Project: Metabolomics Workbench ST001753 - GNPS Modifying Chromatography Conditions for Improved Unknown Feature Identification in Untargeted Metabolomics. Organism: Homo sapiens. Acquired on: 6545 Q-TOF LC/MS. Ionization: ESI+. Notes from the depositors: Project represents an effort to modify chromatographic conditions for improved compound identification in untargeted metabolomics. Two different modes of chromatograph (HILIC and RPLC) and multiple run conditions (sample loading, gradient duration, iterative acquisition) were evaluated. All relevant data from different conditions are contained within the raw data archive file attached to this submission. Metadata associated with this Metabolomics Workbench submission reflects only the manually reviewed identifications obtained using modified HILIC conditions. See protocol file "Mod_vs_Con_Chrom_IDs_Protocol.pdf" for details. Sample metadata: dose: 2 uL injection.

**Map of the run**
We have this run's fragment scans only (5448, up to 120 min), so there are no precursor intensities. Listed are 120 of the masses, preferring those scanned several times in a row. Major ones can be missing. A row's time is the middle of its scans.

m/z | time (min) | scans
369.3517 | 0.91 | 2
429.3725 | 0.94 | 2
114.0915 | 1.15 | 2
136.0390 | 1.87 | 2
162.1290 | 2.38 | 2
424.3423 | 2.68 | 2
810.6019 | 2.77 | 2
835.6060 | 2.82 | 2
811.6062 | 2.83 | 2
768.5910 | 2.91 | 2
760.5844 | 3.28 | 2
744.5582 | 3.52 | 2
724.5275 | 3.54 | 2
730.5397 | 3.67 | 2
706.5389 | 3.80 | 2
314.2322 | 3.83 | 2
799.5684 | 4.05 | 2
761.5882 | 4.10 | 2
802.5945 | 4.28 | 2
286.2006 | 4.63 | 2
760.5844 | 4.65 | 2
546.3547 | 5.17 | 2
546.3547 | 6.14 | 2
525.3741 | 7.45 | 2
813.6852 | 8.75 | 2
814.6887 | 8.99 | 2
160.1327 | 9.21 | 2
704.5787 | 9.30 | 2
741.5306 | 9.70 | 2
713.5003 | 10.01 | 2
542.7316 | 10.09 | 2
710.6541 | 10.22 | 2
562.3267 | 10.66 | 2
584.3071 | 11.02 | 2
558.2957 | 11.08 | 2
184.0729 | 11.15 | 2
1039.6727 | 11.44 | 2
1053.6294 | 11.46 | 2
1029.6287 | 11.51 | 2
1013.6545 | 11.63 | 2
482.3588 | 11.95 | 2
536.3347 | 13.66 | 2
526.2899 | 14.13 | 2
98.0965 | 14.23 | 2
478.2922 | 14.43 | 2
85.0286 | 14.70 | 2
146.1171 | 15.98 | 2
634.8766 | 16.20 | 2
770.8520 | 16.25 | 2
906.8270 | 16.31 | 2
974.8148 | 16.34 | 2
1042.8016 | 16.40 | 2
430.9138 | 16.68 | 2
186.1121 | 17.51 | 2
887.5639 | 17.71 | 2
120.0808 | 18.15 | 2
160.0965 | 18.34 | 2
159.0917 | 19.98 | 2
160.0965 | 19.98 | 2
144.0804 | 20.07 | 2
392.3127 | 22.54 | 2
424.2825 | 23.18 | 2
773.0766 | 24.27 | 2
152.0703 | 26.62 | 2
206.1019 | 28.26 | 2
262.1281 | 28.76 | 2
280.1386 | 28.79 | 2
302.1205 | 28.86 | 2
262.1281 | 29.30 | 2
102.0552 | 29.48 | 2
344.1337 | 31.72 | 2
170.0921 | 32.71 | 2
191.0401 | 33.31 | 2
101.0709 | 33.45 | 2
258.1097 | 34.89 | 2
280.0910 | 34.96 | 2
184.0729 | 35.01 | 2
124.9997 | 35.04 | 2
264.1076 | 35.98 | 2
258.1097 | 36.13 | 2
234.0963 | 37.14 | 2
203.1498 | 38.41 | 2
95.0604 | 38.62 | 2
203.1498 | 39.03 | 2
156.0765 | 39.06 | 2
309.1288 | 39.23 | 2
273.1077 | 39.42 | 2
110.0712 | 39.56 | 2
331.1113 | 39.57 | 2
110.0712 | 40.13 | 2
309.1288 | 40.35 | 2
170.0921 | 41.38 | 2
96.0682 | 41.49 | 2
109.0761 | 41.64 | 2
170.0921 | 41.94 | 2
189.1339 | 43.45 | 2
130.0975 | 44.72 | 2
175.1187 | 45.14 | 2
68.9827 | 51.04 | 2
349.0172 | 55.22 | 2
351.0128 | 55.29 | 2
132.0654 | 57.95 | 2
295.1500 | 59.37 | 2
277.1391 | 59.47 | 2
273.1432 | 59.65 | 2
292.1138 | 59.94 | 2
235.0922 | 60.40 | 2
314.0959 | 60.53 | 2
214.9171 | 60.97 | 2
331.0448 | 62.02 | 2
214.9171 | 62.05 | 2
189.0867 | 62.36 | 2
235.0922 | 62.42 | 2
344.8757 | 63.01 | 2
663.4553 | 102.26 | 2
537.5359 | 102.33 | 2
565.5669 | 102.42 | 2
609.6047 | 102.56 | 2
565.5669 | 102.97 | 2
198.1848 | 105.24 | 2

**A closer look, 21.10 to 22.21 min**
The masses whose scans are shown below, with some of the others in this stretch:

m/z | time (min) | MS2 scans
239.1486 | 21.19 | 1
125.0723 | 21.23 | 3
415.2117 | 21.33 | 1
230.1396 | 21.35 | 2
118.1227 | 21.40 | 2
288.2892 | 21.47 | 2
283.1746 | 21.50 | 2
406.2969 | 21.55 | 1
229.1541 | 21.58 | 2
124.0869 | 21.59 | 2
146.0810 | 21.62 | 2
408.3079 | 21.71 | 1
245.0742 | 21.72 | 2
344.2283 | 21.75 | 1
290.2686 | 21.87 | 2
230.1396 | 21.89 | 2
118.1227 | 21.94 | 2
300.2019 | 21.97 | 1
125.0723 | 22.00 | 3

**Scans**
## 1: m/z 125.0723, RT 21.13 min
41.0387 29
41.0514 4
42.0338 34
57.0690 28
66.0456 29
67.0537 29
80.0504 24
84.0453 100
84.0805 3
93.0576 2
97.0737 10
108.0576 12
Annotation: Mass differences fit CH3NO to 80.0504. Low-mass fragments fit 67.0537 C5H7+, 42.0338 C2H4N+, 41.0387 C3H5+. No formula scored well. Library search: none.

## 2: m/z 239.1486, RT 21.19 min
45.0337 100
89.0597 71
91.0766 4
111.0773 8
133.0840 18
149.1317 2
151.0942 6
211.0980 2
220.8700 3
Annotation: Best ion formula, uncertain: C10H23O6+. The call may need more than this one scan. (p = 0.83).
Ranked candidates for C10H22O6 [M+H]+: pentaethylene glycol, OCCOCCOCCOCCOCCO: 47% | something else: 53%
Annotated peaks: m/z 45.0337 C2H5O+ loss of C8H18O5 | m/z 89.0597 C4H9O2+ loss of C6H14O4

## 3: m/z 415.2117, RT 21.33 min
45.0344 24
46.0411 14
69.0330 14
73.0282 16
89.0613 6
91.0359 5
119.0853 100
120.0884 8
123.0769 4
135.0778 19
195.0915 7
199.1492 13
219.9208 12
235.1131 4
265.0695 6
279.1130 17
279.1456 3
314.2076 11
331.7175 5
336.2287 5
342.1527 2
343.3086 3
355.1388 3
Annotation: Ion C24H31O6+, likely [M+H]+ of C24H30O6; structure open. (p = 0.74).
Ranked candidates for C24H30O6 [M+H]+: Austinoneol, C=C1C2(C)CC3=C(C)C4(C=CC(=O)OC4(C)C)CCC3(C)C1(C(=O)OC)C(=O)C2O: 11% | something else: 89%
Annotated peaks: m/z 69.0330 C4H5O+ | m/z 73.0282 C3H5O2+ | m/z 119.0853 C9H11+ | m/z 265.0695 C13H13O6+ loss of C11H18

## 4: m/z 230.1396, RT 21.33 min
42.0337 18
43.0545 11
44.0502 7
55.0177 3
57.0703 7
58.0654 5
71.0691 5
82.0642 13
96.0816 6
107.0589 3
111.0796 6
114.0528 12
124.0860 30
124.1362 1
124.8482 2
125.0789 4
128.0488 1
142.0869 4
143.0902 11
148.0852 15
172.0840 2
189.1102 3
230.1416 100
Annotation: Low-mass fragments fit 142.0869 C7H12NO2+, 124.0860 C6H10N3+, 82.0642 C5H8N+, 58.0654 C3H8N+, 57.0703 C4H9+, 55.0177 C3H3O+, 44.0502 C2H6N+, 43.0545 C3H7+, 42.0337 C2H4N+. No formula scored well. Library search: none.

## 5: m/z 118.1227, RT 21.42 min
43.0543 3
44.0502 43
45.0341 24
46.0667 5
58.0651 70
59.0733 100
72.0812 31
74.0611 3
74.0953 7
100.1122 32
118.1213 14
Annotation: [M+H]+ of C6H15NO, probably N,N-Diethylethanolamine, CCN(CC)CCO. (p = 0.80).
Ranked candidates for C6H15NO [M+H]+: N,N-Diethylethanolamine, CCN(CC)CCO: 80% | something else: 20%
Annotated peaks: m/z 44.0502 C2H6N+ loss of C4H10O | m/z 45.0341 C2H5O+ loss of C4H11N | m/z 58.0651 C3H8N+ loss of C3H8O | m/z 72.0812 C4H10N+ loss of C2H6O | m/z 74.0953 C4H12N+ loss of C2H4O | m/z 100.1122 C6H14N+ loss of H2O | m/z 118.1213 C6H16NO+ precursor

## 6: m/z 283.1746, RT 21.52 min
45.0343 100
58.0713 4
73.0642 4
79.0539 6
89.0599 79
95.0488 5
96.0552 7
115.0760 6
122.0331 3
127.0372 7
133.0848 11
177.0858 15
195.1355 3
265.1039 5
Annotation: Tentatively Hexaethylene glycol, OCCOCCOCCOCCOCCOCCO (C12H26O7, [M+H]+). (p = 0.68). Likely class: Organooxygen compounds.
Ranked candidates for C12H26O7 [M+H]+: Hexaethylene glycol, OCCOCCOCCOCCOCCOCCO: 68% | something else: 32%
Annotated peaks: m/z 45.0343 C2H5O+ | m/z 73.0642 C4H9O+ | m/z 79.0539 C6H7+ | m/z 89.0599 C4H9O2+ loss of C8H18O5 | m/z 95.0488 C6H7O+ | m/z 115.0760 C6H11O2+ | m/z 133.0848 C6H13O3+ loss of C6H14O4

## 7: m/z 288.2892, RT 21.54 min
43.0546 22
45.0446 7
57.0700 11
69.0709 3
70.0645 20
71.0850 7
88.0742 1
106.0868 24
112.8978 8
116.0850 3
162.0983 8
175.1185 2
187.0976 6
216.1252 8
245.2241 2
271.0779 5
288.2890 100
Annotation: Ion C17H38NO2+, likely [M+H]+ of C17H37NO2; structure open. (p = 0.87).
Annotated peaks: m/z 43.0546 C3H7+ | m/z 57.0700 C4H9+ | m/z 70.0645 C4H8N+ | m/z 71.0850 C5H11+ | m/z 106.0868 C4H12NO2+ loss of C13H26 | m/z 288.2890 C17H38NO2+ precursor

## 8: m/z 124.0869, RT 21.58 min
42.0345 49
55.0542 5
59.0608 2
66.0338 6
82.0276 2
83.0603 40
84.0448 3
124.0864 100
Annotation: Ion formula C6H10N3+; adduct and structure open. (p = 0.98).
Annotated peaks: m/z 42.0345 C2H4N+ loss of C4H6N2 | m/z 55.0542 C4H7+ loss of C2H3N3 | m/z 59.0608 C2H7N2+ loss of C4H3N | m/z 66.0338 C4H4N+ loss of C2H6N2 | m/z 83.0603 C4H7N2+ loss of C2H3N | m/z 124.0864 C6H10N3+ precursor

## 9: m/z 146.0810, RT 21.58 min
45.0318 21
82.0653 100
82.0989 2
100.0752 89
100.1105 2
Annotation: Ion C6H12NO3+, likely [M+H]+ of C6H11NO3; structure open. (p = 0.98). Likely class: Carboxylic acids and derivatives.
Annotated peaks: m/z 82.0653 C5H8N+ loss of CH2O2 + H2O | m/z 100.0752 C5H10NO+ loss of CH2O2

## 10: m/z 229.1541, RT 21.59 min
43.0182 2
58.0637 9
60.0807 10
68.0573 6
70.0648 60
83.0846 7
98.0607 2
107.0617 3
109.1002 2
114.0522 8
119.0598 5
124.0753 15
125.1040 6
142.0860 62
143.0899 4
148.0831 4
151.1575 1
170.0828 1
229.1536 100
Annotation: Tentatively Tmap, CC(C(=O)N1CCCC1C(=O)[O-])[N+](C)(C)C (C11H21N2O3, [M]+). (p = 0.69).
Ranked candidates for C11H20N2O3 [M]+: Tmap, CC(C(=O)N1CCCC1C(=O)[O-])[N+](C)(C)C: 69% | something else: 31%
Annotated peaks: m/z 60.0807 C3H10N+ loss of C8H11NO3 | m/z 70.0648 C4H8N+ loss of C7H13NO3 | m/z 83.0846 C6H11+ loss of C5H10N2O3 | m/z 119.0598 C7H7N2+ | m/z 124.0753 C7H10NO+ loss of C4H11NO2 | m/z 142.0860 C7H12NO2+ loss of C4H9NO | m/z 229.1536 C11H21N2O3+ precursor

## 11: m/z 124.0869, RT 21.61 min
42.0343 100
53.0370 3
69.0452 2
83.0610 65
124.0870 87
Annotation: Ion formula C6H10N3+; adduct and structure open. (p = 1.00).
Annotated peaks: m/z 42.0343 C2H4N+ loss of C4H6N2 | m/z 83.0610 C4H7N2+ loss of C2H3N | m/z 124.0870 C6H10N3+ precursor

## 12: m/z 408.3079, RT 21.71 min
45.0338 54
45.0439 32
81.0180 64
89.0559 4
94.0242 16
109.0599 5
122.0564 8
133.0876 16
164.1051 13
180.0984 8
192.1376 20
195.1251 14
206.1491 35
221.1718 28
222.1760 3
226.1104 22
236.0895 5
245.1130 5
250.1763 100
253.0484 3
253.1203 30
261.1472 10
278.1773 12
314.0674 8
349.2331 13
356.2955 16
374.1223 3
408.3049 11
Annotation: Mass differences fit C3H9N to 349.2331. Low-mass fragments fit 45.0338 C2H5O+. No formula scored well. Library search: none.

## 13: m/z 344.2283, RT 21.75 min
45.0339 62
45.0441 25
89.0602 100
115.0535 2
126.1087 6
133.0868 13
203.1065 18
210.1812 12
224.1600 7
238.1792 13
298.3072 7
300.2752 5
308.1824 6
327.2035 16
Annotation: Best ion formula, uncertain: C14H34NO8+. The call may need more than this one scan. (p = 0.62).
Ranked candidates for C14H30O8 [M+NH4]+: heptaethylene glycol, OCCOCCOCCOCCOCCOCCOCCO: 51% | something else: 49%
Annotated peaks: m/z 45.0339 C2H5O+ | m/z 89.0602 C4H9O2+

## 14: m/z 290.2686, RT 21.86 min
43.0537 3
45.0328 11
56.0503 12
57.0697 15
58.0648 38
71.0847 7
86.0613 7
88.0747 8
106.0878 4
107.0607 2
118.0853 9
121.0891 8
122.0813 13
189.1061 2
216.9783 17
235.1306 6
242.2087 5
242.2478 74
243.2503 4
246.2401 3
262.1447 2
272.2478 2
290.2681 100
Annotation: Ion formula C16H36NO3+; adduct and structure open. (p = 1.00).
Ranked candidates for C16H35NO3 [M+H]+: N,N-bis(2-hydroxyethyl)dodecan-1-amine oxide, CCCCCCCCCCCC[N+]([O-])(CCO)CCO: 51% | something else: 49%
Annotated peaks: m/z 43.0537 C3H7+ | m/z 45.0328 C2H5O+ | m/z 56.0503 C3H6N+ | m/z 57.0697 C4H9+ | m/z 58.0648 C3H8N+ | m/z 71.0847 C5H11+ | m/z 88.0747 C4H10NO+ | m/z 118.0853 C5H12NO2+ loss of C11H24O | m/z 122.0813 C4H12NO3+ loss of C12H24 | m/z 242.2478 C15H32NO+ loss of CH4O2 | m/z 290.2681 C16H36NO3+ precursor

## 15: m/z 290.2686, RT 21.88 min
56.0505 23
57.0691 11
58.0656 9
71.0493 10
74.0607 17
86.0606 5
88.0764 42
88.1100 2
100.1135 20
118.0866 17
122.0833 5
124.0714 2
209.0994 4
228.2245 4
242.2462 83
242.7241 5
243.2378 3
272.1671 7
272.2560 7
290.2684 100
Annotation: Ion formula C16H36NO3+; adduct and structure open. (p = 0.99). Likely class: Organonitrogen compounds.
Ranked candidates for C16H35NO3 [M+H]+: N,N-bis(2-hydroxyethyl)dodecan-1-amine oxide, CCCCCCCCCCCC[N+]([O-])(CCO)CCO: 52% | something else: 48%
Annotated peaks: m/z 57.0691 C4H9+ | m/z 58.0656 C3H8N+ | m/z 71.0493 C4H7O+ | m/z 74.0607 C3H8NO+ | m/z 86.0606 C4H8NO+ | m/z 88.0764 C4H10NO+ | m/z 118.0866 C5H12NO2+ loss of C11H24O | m/z 242.2462 C15H32NO+ loss of CH4O2 | m/z 290.2684 C16H36NO3+ precursor

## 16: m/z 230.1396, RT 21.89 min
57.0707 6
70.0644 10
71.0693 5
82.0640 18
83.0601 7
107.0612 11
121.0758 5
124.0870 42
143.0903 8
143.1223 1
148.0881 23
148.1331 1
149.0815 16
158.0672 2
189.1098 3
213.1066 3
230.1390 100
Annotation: Ion formula C12H16N5+; adduct and structure open. (p = 0.94). Likely class: Diazines.
Annotated peaks: m/z 57.0707 C4H9+ loss of C8H7N5 | m/z 70.0644 C4H8N+ loss of C8H8N4 | m/z 82.0640 C5H8N+ loss of C7H8N4 | m/z 83.0601 C4H7N2+ loss of C8H9N3 | m/z 121.0758 C7H9N2+ loss of C5H7N3 | m/z 124.0870 C6H10N3+ loss of C6H6N2 | m/z 149.0815 C7H9N4+ loss of C5H7N | m/z 230.1390 C12H16N5+ precursor

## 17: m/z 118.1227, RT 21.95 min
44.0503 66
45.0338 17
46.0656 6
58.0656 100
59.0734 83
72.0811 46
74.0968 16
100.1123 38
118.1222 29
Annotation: C6H15NO, [M+H]+: N,N-Diethylethanolamine or an isomer (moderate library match). OCCN(CC)CC.
Annotated peaks: m/z 44.0503 C2H6N+ loss of C4H10O | m/z 45.0338 C2H5O+ loss of C4H11N | m/z 46.0656 C2H8N+ loss of C4H8O | m/z 58.0656 C3H8N+ loss of C3H8O | m/z 72.0811 C4H10N+ loss of C2H6O | m/z 74.0968 C4H12N+ loss of C2H4O | m/z 100.1123 C6H14N+ loss of H2O | m/z 118.1222 C6H16NO+ precursor

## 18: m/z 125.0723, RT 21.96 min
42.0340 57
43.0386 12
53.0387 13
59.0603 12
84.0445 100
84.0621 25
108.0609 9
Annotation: Ion formula C6H9N2O+; adduct and structure open. (p = 0.91).
Annotated peaks: m/z 42.0340 C2H4N+ loss of C4H5NO | m/z 53.0387 C4H5+ loss of C2H4N2O | m/z 59.0603 C2H7N2+ loss of C4H2O | m/z 84.0445 C4H6NO+ loss of C2H3N

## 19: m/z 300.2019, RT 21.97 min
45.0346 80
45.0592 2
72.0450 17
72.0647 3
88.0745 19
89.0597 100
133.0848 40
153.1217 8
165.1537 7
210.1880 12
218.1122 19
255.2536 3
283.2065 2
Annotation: [M+NH4]+ of C12H26O7, probably Hexaethylene glycol, OCCOCCOCCOCCOCCOCCO. (p = 0.88).
Ranked candidates for C12H26O7 [M+NH4]+: Hexaethylene glycol, OCCOCCOCCOCCOCCOCCO: 88% | something else: 12%
Annotated peaks: m/z 89.0597 C4H9O2+ from *CCOCCO | m/z 133.0848 C6H13O3+ from *CCOCCOCCO

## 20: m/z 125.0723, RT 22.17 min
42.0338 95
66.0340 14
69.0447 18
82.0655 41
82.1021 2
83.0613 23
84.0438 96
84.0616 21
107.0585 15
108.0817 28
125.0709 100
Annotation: Ion formula C6H9N2O+; adduct and structure open. (p = 0.92).
Annotated peaks: m/z 42.0338 C2H4N+ loss of C4H5NO | m/z 66.0340 C4H4N+ loss of C2H5NO | m/z 69.0447 C3H5N2+ loss of C3H4O | m/z 82.0655 C5H8N+ loss of HNCO | m/z 84.0438 C4H6NO+ loss of C2H3N | m/z 125.0709 C6H9N2O+ precursor

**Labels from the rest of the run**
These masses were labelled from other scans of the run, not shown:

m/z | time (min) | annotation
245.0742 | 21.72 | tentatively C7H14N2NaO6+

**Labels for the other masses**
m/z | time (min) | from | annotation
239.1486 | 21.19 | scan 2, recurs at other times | tentatively C10H23O6+ (perhaps background, or a peak's tail)
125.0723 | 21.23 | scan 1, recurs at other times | unknown (perhaps background, or a peak's tail)
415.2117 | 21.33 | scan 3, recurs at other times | probably C24H30O6 [M+H]+ (perhaps background, or a peak's tail)
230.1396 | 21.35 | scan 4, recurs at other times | unknown (perhaps background, or a peak's tail)
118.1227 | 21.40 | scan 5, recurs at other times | likely N,N-Diethylethanolamine, C6H15NO [M+H]+, usually a lab contaminant (perhaps background, or a peak's tail)
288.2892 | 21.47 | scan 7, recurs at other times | probably C17H37NO2 [M+H]+ (perhaps background, or a peak's tail)
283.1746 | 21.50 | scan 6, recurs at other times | tentatively Hexaethylene glycol, C12H26O7 [M+H]+, usually a lab contaminant (perhaps background, or a peak's tail)
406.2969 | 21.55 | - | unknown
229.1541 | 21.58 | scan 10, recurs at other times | tentatively Tmap, C11H21N2O3 [M]+ (perhaps background, or a peak's tail)
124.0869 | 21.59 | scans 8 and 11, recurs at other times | C6H10N3+ (perhaps background, or a peak's tail)
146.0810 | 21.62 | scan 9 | probably C6H11NO3 [M+H]+
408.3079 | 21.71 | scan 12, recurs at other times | unknown (perhaps background, or a peak's tail)
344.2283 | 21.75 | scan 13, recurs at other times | tentatively C14H34NO8+ (perhaps background, or a peak's tail)
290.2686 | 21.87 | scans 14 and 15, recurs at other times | C16H36NO3+ (perhaps background, or a peak's tail)
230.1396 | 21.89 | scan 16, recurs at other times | C12H16N5+ (perhaps background, or a peak's tail)
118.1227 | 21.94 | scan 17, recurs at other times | tentatively N,N-Diethylethanolamine or an isomer, C6H15NO [M+H]+, usually a lab contaminant (perhaps background, or a peak's tail)
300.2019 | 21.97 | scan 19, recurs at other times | likely Hexaethylene glycol, C12H26O7 [M+NH4]+, usually a lab contaminant (perhaps background, or a peak's tail)
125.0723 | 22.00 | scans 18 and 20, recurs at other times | C6H9N2O+ (perhaps background, or a peak's tail)